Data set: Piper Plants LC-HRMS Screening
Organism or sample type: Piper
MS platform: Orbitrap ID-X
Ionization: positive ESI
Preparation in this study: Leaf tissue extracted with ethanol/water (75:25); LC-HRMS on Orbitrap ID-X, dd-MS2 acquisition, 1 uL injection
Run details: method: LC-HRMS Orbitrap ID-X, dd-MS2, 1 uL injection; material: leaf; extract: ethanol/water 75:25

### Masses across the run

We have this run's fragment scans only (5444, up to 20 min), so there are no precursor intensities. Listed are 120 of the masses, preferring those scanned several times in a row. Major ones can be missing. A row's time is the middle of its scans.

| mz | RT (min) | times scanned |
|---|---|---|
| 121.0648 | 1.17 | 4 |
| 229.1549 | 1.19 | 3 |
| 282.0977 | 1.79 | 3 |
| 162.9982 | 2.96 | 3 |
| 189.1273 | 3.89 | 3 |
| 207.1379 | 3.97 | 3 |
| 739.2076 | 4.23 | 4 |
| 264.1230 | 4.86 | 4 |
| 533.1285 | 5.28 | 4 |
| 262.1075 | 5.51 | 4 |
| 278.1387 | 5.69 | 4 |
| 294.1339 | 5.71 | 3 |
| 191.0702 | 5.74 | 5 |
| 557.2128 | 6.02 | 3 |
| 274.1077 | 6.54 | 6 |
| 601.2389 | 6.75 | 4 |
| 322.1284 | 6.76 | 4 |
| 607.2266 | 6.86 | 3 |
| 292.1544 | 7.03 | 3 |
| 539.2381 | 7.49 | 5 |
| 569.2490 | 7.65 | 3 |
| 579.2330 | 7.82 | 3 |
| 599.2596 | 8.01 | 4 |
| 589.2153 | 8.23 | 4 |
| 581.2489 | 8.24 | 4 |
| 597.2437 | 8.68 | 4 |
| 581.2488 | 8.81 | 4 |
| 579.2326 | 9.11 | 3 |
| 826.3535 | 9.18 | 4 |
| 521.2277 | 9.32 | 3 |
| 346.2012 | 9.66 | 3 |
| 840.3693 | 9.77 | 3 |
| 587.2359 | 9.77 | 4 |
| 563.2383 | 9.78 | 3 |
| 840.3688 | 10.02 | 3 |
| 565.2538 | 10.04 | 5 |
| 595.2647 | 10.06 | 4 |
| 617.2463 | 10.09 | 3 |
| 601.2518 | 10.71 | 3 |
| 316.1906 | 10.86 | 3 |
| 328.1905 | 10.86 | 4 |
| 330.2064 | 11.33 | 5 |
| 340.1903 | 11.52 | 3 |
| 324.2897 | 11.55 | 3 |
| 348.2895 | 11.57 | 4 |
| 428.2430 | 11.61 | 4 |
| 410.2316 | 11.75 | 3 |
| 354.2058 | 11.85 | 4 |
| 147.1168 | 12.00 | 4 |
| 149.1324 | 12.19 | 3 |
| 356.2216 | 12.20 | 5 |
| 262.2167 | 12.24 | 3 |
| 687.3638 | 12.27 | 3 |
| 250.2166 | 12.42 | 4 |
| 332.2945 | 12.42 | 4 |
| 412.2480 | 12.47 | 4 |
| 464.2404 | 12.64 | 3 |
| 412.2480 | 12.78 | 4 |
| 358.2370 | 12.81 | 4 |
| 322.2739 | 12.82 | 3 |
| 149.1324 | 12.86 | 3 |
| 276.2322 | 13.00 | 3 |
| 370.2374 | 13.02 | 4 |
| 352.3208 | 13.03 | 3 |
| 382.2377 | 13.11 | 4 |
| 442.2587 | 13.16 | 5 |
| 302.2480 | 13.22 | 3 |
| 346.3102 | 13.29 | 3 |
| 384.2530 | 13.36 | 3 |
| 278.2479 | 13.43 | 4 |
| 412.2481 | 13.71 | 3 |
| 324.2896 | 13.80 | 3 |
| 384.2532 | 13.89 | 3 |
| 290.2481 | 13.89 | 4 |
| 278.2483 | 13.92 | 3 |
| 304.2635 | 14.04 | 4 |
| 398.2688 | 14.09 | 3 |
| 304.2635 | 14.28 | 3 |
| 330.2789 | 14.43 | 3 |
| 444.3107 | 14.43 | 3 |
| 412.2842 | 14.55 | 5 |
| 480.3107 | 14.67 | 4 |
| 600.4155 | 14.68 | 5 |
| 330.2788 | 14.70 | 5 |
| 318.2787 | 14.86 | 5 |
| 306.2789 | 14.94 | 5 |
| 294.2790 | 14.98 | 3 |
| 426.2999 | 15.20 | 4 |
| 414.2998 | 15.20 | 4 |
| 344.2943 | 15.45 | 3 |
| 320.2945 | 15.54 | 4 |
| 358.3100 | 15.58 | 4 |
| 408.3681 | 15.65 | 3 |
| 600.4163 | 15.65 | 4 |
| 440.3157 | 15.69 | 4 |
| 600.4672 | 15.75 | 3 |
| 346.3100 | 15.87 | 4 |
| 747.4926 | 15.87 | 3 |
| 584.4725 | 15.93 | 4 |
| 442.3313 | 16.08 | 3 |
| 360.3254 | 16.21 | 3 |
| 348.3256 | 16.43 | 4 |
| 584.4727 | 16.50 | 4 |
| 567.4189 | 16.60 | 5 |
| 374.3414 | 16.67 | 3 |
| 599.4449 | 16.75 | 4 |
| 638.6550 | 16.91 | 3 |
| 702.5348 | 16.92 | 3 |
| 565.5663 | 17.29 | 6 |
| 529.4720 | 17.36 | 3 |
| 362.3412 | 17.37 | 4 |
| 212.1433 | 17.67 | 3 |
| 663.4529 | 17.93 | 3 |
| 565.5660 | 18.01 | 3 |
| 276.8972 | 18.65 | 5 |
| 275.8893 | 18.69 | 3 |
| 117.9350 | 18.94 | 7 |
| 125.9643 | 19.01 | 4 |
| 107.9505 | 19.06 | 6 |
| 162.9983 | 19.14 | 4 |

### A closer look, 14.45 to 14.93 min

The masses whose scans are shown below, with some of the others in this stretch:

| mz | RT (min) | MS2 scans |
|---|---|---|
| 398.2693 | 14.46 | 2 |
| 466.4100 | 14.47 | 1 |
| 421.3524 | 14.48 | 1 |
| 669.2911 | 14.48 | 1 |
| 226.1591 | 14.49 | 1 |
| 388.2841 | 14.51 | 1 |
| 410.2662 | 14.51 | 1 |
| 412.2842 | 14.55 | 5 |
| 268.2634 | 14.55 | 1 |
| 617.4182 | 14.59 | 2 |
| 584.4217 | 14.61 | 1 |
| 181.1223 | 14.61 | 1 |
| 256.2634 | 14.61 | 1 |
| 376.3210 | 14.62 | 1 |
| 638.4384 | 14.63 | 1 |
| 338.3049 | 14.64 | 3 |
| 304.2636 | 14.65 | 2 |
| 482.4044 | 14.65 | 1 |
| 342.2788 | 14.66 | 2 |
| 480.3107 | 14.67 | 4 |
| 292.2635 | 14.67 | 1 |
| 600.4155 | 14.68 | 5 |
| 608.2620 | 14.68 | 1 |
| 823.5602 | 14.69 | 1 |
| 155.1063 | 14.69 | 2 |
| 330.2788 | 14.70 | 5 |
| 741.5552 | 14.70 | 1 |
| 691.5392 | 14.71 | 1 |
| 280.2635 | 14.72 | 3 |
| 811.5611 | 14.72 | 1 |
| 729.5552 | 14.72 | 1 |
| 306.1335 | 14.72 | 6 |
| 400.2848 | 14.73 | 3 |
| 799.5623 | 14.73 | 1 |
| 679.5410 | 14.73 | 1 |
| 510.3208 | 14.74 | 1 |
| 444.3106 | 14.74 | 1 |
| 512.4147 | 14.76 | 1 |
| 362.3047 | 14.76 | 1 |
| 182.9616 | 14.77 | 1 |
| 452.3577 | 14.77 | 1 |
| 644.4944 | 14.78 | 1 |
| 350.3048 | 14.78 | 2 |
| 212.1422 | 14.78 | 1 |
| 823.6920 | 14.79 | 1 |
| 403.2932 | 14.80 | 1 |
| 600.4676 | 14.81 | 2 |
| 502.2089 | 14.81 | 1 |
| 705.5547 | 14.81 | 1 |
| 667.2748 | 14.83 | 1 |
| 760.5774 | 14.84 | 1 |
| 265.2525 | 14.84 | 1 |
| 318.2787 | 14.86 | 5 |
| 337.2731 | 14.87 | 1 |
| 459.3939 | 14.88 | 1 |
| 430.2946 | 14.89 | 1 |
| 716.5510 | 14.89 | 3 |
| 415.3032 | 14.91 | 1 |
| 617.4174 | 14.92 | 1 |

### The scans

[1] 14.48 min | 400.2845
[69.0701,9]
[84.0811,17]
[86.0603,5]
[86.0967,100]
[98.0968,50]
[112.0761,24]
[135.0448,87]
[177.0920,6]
Ion C25H38NO3+, likely [M+H]+ of C25H37NO3; structure open. Class: Benzodioxoles.
Possible structures for C25H37NO3 [M+H]+ (probability):
O=C(CCCCCCCCCCC=Cc1ccc2c(c1)OCO2)N1CCCCC1 (in silico): 18%
something else: 82%
Peak assignments:
69.0701 C5H9+
84.0811 C5H10N+
86.0603 C4H8NO+
86.0967 C5H12N+
98.0968 C6H12N+
112.0761 C6H10NO+

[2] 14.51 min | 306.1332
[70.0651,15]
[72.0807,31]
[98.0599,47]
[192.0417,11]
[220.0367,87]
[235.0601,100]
[M+H]+ of C16H19NO5; a weak lead is COc1c(C=CC(=O)N2CCCC2)cc2c(c1OC)OCO2 or something close to it.
Possible structures for C16H19NO5 [M+H]+ (probability):
COc1c(C=CC(=O)N2CCCC2)cc2c(c1OC)OCO2: 29%
COc1cc(C=CC(=O)N2CCCC2)c(OC)c2c1OCO2: 29%
something else: 42%
Peak assignments:
70.0651 C4H8N+
72.0807 C4H10N+
98.0599 C5H8NO+
192.0417 C10H8O4+•
220.0367 C11H8O5+•
235.0601 C12H11O5+ loss of C4H9N

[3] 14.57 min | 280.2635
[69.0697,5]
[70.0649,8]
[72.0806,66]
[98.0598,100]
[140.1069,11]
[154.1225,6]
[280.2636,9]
The ion is C18H34NO+. Class: Pyrrolidines.
Peak assignments:
69.0697 C5H9+
70.0649 C4H8N+
72.0806 C4H10N+
98.0598 C5H8NO+
140.1069 C8H14NO+
154.1225 C9H16NO+
280.2636 C18H34NO+ (precursor)

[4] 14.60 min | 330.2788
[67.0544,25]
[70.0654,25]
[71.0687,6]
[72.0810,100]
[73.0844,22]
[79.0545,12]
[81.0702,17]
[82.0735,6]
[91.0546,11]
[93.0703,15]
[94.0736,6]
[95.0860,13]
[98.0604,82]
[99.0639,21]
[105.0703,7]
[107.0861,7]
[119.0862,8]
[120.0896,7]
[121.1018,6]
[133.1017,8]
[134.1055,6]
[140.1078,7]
A weak lead: FA 18:4 amide of pyrrolidine, C22H35NO, [M+H]+.
Peak assignments:
67.0544 C5H7+
70.0654 C4H8N+
72.0810 C4H10N+
79.0545 C6H7+
81.0702 C6H9+
91.0546 C7H7+
93.0703 C7H9+
95.0860 C7H11+
98.0604 C5H8NO+
105.0703 C8H9+
107.0861 C8H11+
119.0862 C9H11+
121.1018 C9H13+
133.1017 C10H13+

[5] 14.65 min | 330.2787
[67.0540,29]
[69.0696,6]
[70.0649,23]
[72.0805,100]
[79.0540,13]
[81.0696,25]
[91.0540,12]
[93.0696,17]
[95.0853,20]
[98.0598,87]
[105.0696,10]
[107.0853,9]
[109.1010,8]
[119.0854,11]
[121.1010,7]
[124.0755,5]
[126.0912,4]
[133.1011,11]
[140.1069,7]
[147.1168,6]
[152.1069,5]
The ion is C22H36NO+. Class: Pyrrolidines.
Peak assignments:
67.0540 C5H7+
69.0696 C5H9+
70.0649 C4H8N+
72.0805 C4H10N+
79.0540 C6H7+
81.0696 C6H9+
91.0540 C7H7+
93.0696 C7H9+
95.0853 C7H11+
98.0598 C5H8NO+
105.0696 C8H9+
107.0853 C8H11+
109.1010 C8H13+
119.0854 C9H11+
121.1010 C9H13+
124.0755 C7H10NO+
126.0912 C7H12NO+
133.1011 C10H13+
140.1069 C8H14NO+
147.1168 C11H15+
152.1069 C9H14NO+

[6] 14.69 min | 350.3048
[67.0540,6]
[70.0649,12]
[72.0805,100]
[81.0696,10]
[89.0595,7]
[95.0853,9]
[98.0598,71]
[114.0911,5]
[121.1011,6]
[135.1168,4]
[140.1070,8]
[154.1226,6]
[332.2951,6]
Ion C22H40NO2+, likely [M+H]+ of C22H39NO2; structure open.
Peak assignments:
67.0540 C5H7+
70.0649 C4H8N+
72.0805 C4H10N+
81.0696 C6H9+
95.0853 C7H11+
98.0598 C5H8NO+
114.0911 C6H12NO+
121.1011 C9H13+
135.1168 C10H15+
140.1070 C8H14NO+
154.1226 C9H16NO+
332.2951 C22H38NO+ loss of H2O

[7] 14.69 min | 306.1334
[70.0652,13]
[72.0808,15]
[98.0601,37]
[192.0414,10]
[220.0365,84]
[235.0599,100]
The ion is C16H20NO5+.
Peak assignments:
70.0652 C4H8N+
72.0808 C4H10N+
98.0601 C5H8NO+
220.0365 C11H8O5+•
235.0599 C12H11O5+ loss of C4H9N

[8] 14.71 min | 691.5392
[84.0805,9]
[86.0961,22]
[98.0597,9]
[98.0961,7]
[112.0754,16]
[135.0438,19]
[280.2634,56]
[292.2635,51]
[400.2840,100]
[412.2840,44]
Low-mass fragments fit 112.0754 C6H10NO+, 98.0961 C6H12N+, 98.0597 C5H8NO+, 86.0961 C5H12N+, 84.0805 C5H10N+. Tentative formulas, best first: C44H71N2O4+ 0.10.

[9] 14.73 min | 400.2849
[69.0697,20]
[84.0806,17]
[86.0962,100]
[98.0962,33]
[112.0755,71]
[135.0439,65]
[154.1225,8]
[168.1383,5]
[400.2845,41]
The ion is C25H38NO3+. Class: Benzodioxoles.
Peak assignments:
69.0697 C5H9+
84.0806 C5H10N+
86.0962 C5H12N+
98.0962 C6H12N+
112.0755 C6H10NO+
135.0439 C8H7O2+
154.1225 C9H16NO+
168.1383 C10H18NO+
400.2845 C25H38NO3+ (precursor)

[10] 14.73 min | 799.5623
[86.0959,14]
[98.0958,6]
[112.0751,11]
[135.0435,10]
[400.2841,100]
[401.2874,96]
This mass peaks at the same time as that of scan 1, and together they fit one molecule, C25H37NO3, as [M+H]+ there and [2M+H]+ here. That would make the ion C50H75N2O6+.
Peak assignments:
86.0959 C5H12N+
98.0958 C6H12N+
112.0751 C6H10NO+
135.0435 C8H7O2+
400.2841 C25H38NO3+
401.2874 C22H41O6+

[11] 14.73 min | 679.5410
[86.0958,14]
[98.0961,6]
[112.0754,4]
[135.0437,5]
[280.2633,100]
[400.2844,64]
Tentative formulas, best first: C43H71N2O4+ 0.65. Assuming C43H71N2O4+: assigned product ions: 400.2844 C25H38NO3+, 280.2633 C18H34NO+, 135.0437 C8H7O2+, 112.0754 C6H10NO+, 98.0961 C6H12N+, 86.0958 C5H12N+.

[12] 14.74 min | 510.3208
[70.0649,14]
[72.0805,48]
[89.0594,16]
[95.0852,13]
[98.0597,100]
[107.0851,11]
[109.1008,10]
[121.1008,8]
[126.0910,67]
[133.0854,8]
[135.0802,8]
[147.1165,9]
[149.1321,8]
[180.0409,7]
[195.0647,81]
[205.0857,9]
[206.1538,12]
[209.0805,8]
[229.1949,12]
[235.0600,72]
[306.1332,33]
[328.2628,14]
Best ion formula, uncertain: C31H44NO5+. This spectrum alone may not be enough to confirm it.
Peak assignments:
70.0649 C4H8N+
72.0805 C4H10N+
95.0852 C7H11+
98.0597 C5H8NO+
107.0851 C8H11+
109.1008 C8H13+
121.1008 C9H13+
126.0910 C7H12NO+
135.0802 C9H11O+
147.1165 C11H15+
149.1321 C11H17+
195.0647 C10H11O4+
205.0857 C12H13O3+
206.1538 C13H20NO+
209.0805 C11H13O4+
229.1949 C17H25+
235.0600 C12H11O5+
306.1332 C16H20NO5+
328.2628 C22H34NO+

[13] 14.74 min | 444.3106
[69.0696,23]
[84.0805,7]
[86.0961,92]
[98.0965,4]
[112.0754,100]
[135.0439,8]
Ion C27H42NO4+, likely [M+H]+ of C27H41NO4; structure open. Class: Benzodioxoles.
Peak assignments:
69.0696 C5H9+
84.0805 C5H10N+
86.0961 C5H12N+
98.0965 C6H12N+
112.0754 C6H10NO+
135.0439 C8H7O2+

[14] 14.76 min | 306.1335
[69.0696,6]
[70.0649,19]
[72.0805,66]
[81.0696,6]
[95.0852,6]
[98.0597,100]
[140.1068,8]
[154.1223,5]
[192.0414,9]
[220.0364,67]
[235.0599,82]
The ion is C16H20NO5+.
Peak assignments:
69.0696 C5H9+
70.0649 C4H8N+
72.0805 C4H10N+
81.0696 C6H9+
95.0852 C7H11+
98.0597 C5H8NO+
140.1068 C8H14NO+
154.1223 C9H16NO+
220.0364 C11H8O5+•
235.0599 C12H11O5+ loss of C4H9N

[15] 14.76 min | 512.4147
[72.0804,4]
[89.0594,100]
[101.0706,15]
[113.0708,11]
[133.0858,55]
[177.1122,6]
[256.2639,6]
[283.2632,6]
[M+NH4]+ of C26H54O8; a weak lead is Dodecylheptaglycol, CCCCCCCCCCCCOCCOCCOCCOCCOCCOCCOCCO or something close to it. Class: Organooxygen compounds.
Possible structures for C26H54O8 [M+NH4]+ (probability):
Dodecylheptaglycol, CCCCCCCCCCCCOCCOCCOCCOCCOCCOCCOCCO: 33%
something else: 67%
Peak assignments:
89.0594 C4H9O2+
133.0858 C6H13O3+
177.1122 C8H17O4+
256.2639 C16H34NO+

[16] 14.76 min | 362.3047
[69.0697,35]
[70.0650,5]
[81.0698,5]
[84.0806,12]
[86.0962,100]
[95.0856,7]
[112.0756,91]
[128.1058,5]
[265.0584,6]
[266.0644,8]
The ion is C23H40NO2+.
Peak assignments:
69.0697 C5H9+
70.0650 C4H8N+
81.0698 C6H9+
84.0806 C5H10N+
86.0962 C5H12N+
95.0856 C7H11+
112.0756 C6H10NO+
128.1058 C7H14NO+

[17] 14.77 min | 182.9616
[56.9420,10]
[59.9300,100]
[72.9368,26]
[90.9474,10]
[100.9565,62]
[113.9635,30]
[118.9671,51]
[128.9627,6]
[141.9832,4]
Reads as inorganic or metal-containing ion.

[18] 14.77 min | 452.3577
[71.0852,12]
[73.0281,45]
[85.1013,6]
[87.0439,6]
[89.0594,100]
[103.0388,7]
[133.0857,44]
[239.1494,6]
Ion C23H50NO7+, likely [M+NH4]+ of C23H46O7; structure open.
Possible structures for C23H46O7 [M+NH4]+ (probability):
C=CCCCCCCCCCOCCOCCOCCOCCOCCOCCO: 9%
CCCCCCCCCCCCC(=O)OCCOCCOCCOCCOCCO (in silico): 5%
something else: 86%
Peak assignments:
71.0852 C5H11+
73.0281 C3H5O2+
85.1013 C6H13+
87.0439 C4H7O2+
89.0594 C4H9O2+
103.0388 C4H7O3+
133.0857 C6H13O3+

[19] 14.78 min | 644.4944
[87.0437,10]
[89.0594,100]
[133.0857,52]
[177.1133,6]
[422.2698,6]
Ion C32H70NO11+, likely [M+NH4]+ of C32H66O11; structure open. Class: Organooxygen compounds.
Possible structures for C32H66O11 [M+NH4]+ (probability):
CCCCCCCCCCCCOCCOCCOCCOCCOCCOCCOCCOCCOCCOCCO: 20%
CC(C)CC(C)CC(CC(C)C)OCCOCCOCCOCCOCCOCCOCCOCCOCCOCCO: 6%
CCCCCCCCCCC(C)OCCOCCOCCOCCOCCOCCOCCOCCOCCOCCO (in silico): 4%
something else: 70%
Peak assignments:
87.0437 C4H7O2+
89.0594 C4H9O2+
133.0857 C6H13O3+

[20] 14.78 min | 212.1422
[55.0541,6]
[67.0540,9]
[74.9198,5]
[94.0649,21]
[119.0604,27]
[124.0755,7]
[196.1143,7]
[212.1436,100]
Best ion formula, uncertain: C15H18N+.

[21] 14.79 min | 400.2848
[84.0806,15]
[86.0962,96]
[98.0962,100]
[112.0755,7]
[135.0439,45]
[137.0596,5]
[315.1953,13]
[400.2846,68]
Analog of piperettine (O=C(CCCCC=Cc1ccc2c(c1)OCO2)N1CCCCC1); mass difference +84.0939, +C6H12. Ion C25H38NO3+, neutral C25H37NO3. The link is tentative.
Peak assignments:
84.0806 C5H10N+
86.0962 C5H12N+
98.0962 C6H12N+
112.0755 C6H10NO+
135.0439 C8H7O2+
137.0596 C8H9O2+
315.1953 C20H27O3+ loss of C5H11N
400.2846 C25H38NO3+ (precursor)

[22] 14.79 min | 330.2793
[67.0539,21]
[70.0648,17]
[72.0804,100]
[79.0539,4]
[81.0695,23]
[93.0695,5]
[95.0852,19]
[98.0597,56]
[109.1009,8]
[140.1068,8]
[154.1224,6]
The ion is C22H36NO+. Class: Pyrrolidines.
Peak assignments:
67.0539 C5H7+
70.0648 C4H8N+
72.0804 C4H10N+
79.0539 C6H7+
81.0695 C6H9+
93.0695 C7H9+
95.0852 C7H11+
98.0597 C5H8NO+
109.1009 C8H13+
140.1068 C8H14NO+
154.1224 C9H16NO+

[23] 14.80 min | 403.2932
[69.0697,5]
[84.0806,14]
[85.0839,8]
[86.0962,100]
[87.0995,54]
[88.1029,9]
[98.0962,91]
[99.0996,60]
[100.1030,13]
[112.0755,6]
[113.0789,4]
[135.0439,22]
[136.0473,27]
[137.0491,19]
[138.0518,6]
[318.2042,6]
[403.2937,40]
Low-mass fragments fit 112.0755 C6H10NO+, 98.0962 C6H12N+, 86.0962 C5H12N+, 84.0806 C5H10N+.

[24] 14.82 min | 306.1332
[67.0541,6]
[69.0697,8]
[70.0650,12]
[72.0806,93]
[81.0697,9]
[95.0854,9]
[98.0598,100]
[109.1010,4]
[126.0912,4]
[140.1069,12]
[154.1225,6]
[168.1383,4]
[M+H]+ of C16H19NO5; a weak lead is COc1c(C=CC(=O)N2CCCC2)cc2c(c1OC)OCO2 or something close to it.
Possible structures for C16H19NO5 [M+H]+ (probability):
COc1c(C=CC(=O)N2CCCC2)cc2c(c1OC)OCO2: 14%
COc1cc(C=CC(=O)N2CCCC2)c(OC)c2c1OCO2: 10%
something else: 76%
Peak assignments:
67.0541 C5H7+
69.0697 C5H9+
70.0650 C4H8N+
72.0806 C4H10N+
81.0697 C6H9+
95.0854 C7H11+
98.0598 C5H8NO+
109.1010 C8H13+
126.0912 C7H12NO+
140.1069 C8H14NO+
154.1225 C9H16NO+

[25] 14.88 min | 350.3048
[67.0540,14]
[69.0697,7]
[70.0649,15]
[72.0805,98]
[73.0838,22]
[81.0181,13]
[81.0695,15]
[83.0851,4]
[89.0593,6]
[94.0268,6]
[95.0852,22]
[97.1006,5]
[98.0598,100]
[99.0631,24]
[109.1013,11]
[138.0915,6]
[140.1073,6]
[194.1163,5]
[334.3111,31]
Ion C22H40NO2+, likely [M+H]+ of C22H39NO2; structure open.
Peak assignments:
67.0540 C5H7+
69.0697 C5H9+
70.0649 C4H8N+
72.0805 C4H10N+
81.0695 C6H9+
83.0851 C6H11+
95.0852 C7H11+
97.1006 C7H13+
98.0598 C5H8NO+
109.1013 C8H13+
138.0915 C8H12NO+
140.1073 C8H14NO+
194.1163 C11H16NO2+

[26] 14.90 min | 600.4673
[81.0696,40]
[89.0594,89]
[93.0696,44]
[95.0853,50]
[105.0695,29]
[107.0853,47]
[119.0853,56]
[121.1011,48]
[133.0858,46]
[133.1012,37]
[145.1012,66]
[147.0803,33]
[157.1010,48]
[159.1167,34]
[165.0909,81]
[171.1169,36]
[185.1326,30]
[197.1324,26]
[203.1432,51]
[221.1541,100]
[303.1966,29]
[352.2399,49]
[M+NH4]+ of C30H62O10; probably Polidocanol, CCCCCCCCCCCCOCCOCCOCCOCCOCCOCCOCCOCCOCCO or a near isomer.
Possible structures for C30H62O10 [M+NH4]+ (probability):
Polidocanol, CCCCCCCCCCCCOCCOCCOCCOCCOCCOCCOCCOCCOCCO: 28%
something else: 72%
Peak assignments:
81.0696 C6H9+
89.0594 C4H9O2+
93.0696 C7H9+
95.0853 C7H11+
105.0695 C8H9+
107.0853 C8H11+
119.0853 C9H11+
121.1011 C9H13+
133.0858 C6H13O3+
133.1012 C10H13+
145.1012 C11H13+
147.0803 C10H11O+
157.1010 C12H13+
159.1167 C12H15+
165.0909 C10H13O2+
171.1169 C13H15+
185.1326 C14H17+
197.1324 C15H17+
203.1432 C14H19O+
221.1541 C14H21O2+

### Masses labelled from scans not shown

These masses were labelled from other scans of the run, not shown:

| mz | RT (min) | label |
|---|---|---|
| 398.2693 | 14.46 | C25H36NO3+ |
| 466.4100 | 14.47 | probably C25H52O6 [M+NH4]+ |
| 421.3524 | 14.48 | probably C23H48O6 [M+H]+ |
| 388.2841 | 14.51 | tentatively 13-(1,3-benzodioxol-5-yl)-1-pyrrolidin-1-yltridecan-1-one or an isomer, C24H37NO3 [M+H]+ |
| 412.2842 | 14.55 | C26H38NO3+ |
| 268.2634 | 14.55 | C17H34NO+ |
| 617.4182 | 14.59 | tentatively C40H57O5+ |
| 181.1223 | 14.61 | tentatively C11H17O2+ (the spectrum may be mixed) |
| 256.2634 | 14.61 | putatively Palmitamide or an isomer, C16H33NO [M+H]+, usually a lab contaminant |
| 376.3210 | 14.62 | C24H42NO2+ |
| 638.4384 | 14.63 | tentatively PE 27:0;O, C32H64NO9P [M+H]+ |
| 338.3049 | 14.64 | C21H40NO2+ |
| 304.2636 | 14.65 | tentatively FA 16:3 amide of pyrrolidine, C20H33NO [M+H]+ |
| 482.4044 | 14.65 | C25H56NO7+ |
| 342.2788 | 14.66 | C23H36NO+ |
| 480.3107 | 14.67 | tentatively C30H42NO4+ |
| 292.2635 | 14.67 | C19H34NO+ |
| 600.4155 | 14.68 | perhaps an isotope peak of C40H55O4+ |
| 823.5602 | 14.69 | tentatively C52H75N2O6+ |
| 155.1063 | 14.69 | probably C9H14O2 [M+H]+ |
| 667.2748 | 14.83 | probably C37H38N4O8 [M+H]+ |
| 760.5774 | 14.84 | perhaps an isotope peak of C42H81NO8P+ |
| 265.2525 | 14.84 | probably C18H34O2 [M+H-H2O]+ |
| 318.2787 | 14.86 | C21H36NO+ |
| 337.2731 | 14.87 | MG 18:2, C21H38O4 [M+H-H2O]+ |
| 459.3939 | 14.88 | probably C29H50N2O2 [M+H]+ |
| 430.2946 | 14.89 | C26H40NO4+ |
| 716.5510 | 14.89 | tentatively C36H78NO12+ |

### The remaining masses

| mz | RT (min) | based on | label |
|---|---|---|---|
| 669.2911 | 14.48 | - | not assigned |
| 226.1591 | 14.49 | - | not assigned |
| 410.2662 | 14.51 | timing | probably [M+Na]+ of the molecule that gives 388.2841 (C24H37NO3) |
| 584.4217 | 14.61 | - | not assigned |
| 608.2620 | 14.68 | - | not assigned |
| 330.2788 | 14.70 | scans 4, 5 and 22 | tentatively FA 18:4 amide of pyrrolidine, C22H35NO [M+H]+ |
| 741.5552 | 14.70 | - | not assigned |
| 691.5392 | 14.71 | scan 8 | not assigned |
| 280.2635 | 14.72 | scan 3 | C18H34NO+ |
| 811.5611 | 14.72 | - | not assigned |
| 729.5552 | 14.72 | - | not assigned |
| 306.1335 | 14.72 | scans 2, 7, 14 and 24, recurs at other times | tentatively COc1c(C=CC(=O)N2CCCC2)cc2c(c1OC)OCO2 or an isomer, C16H19NO5 [M+H]+ (perhaps background, or a peak's tail) |
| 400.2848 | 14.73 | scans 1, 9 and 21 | probably C25H37NO3 [M+H]+ |
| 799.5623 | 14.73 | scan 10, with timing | probably [2M+H]+ of the molecule that gives 400.2848 (C25H37NO3) |
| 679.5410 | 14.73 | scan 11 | not assigned |
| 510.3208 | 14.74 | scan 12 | tentatively C31H44NO5+ |
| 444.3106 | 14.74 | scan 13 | probably C27H41NO4 [M+H]+ |
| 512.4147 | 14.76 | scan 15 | tentatively Dodecylheptaglycol or an isomer, C26H54O8 [M+NH4]+, usually a lab contaminant |
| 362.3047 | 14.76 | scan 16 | C23H40NO2+ |
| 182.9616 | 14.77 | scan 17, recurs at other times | probably an inorganic or metal-containing ion (perhaps background, or a peak's tail) |
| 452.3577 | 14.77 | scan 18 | probably C23H46O7 [M+NH4]+ |
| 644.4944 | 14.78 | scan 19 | probably C32H66O11 [M+NH4]+ |
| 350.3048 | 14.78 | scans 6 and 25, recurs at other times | probably C22H39NO2 [M+H]+ (perhaps background, or a peak's tail) |
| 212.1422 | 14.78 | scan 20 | tentatively C15H18N+ |
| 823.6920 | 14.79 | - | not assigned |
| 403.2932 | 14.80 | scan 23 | not assigned |
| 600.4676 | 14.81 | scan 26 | likely Polidocanol or an isomer, C30H62O10 [M+NH4]+, usually a lab contaminant |
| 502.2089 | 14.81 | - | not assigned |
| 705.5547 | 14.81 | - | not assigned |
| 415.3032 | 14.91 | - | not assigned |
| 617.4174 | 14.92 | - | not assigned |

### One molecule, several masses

- At 14.51 min, 2 masses probably come from one molecule, tentatively 13-(1,3-benzodioxol-5-yl)-1-pyrrolidin-1-yltridecan-1-one or an isomer (C24H37NO3): 388.2841 [M+H]+ and 410.2662 [M+Na]+.
- At 14.73 min, 2 masses probably come from one molecule, C25H37NO3: 400.2848 [M+H]+ and 799.5623 [2M+H]+.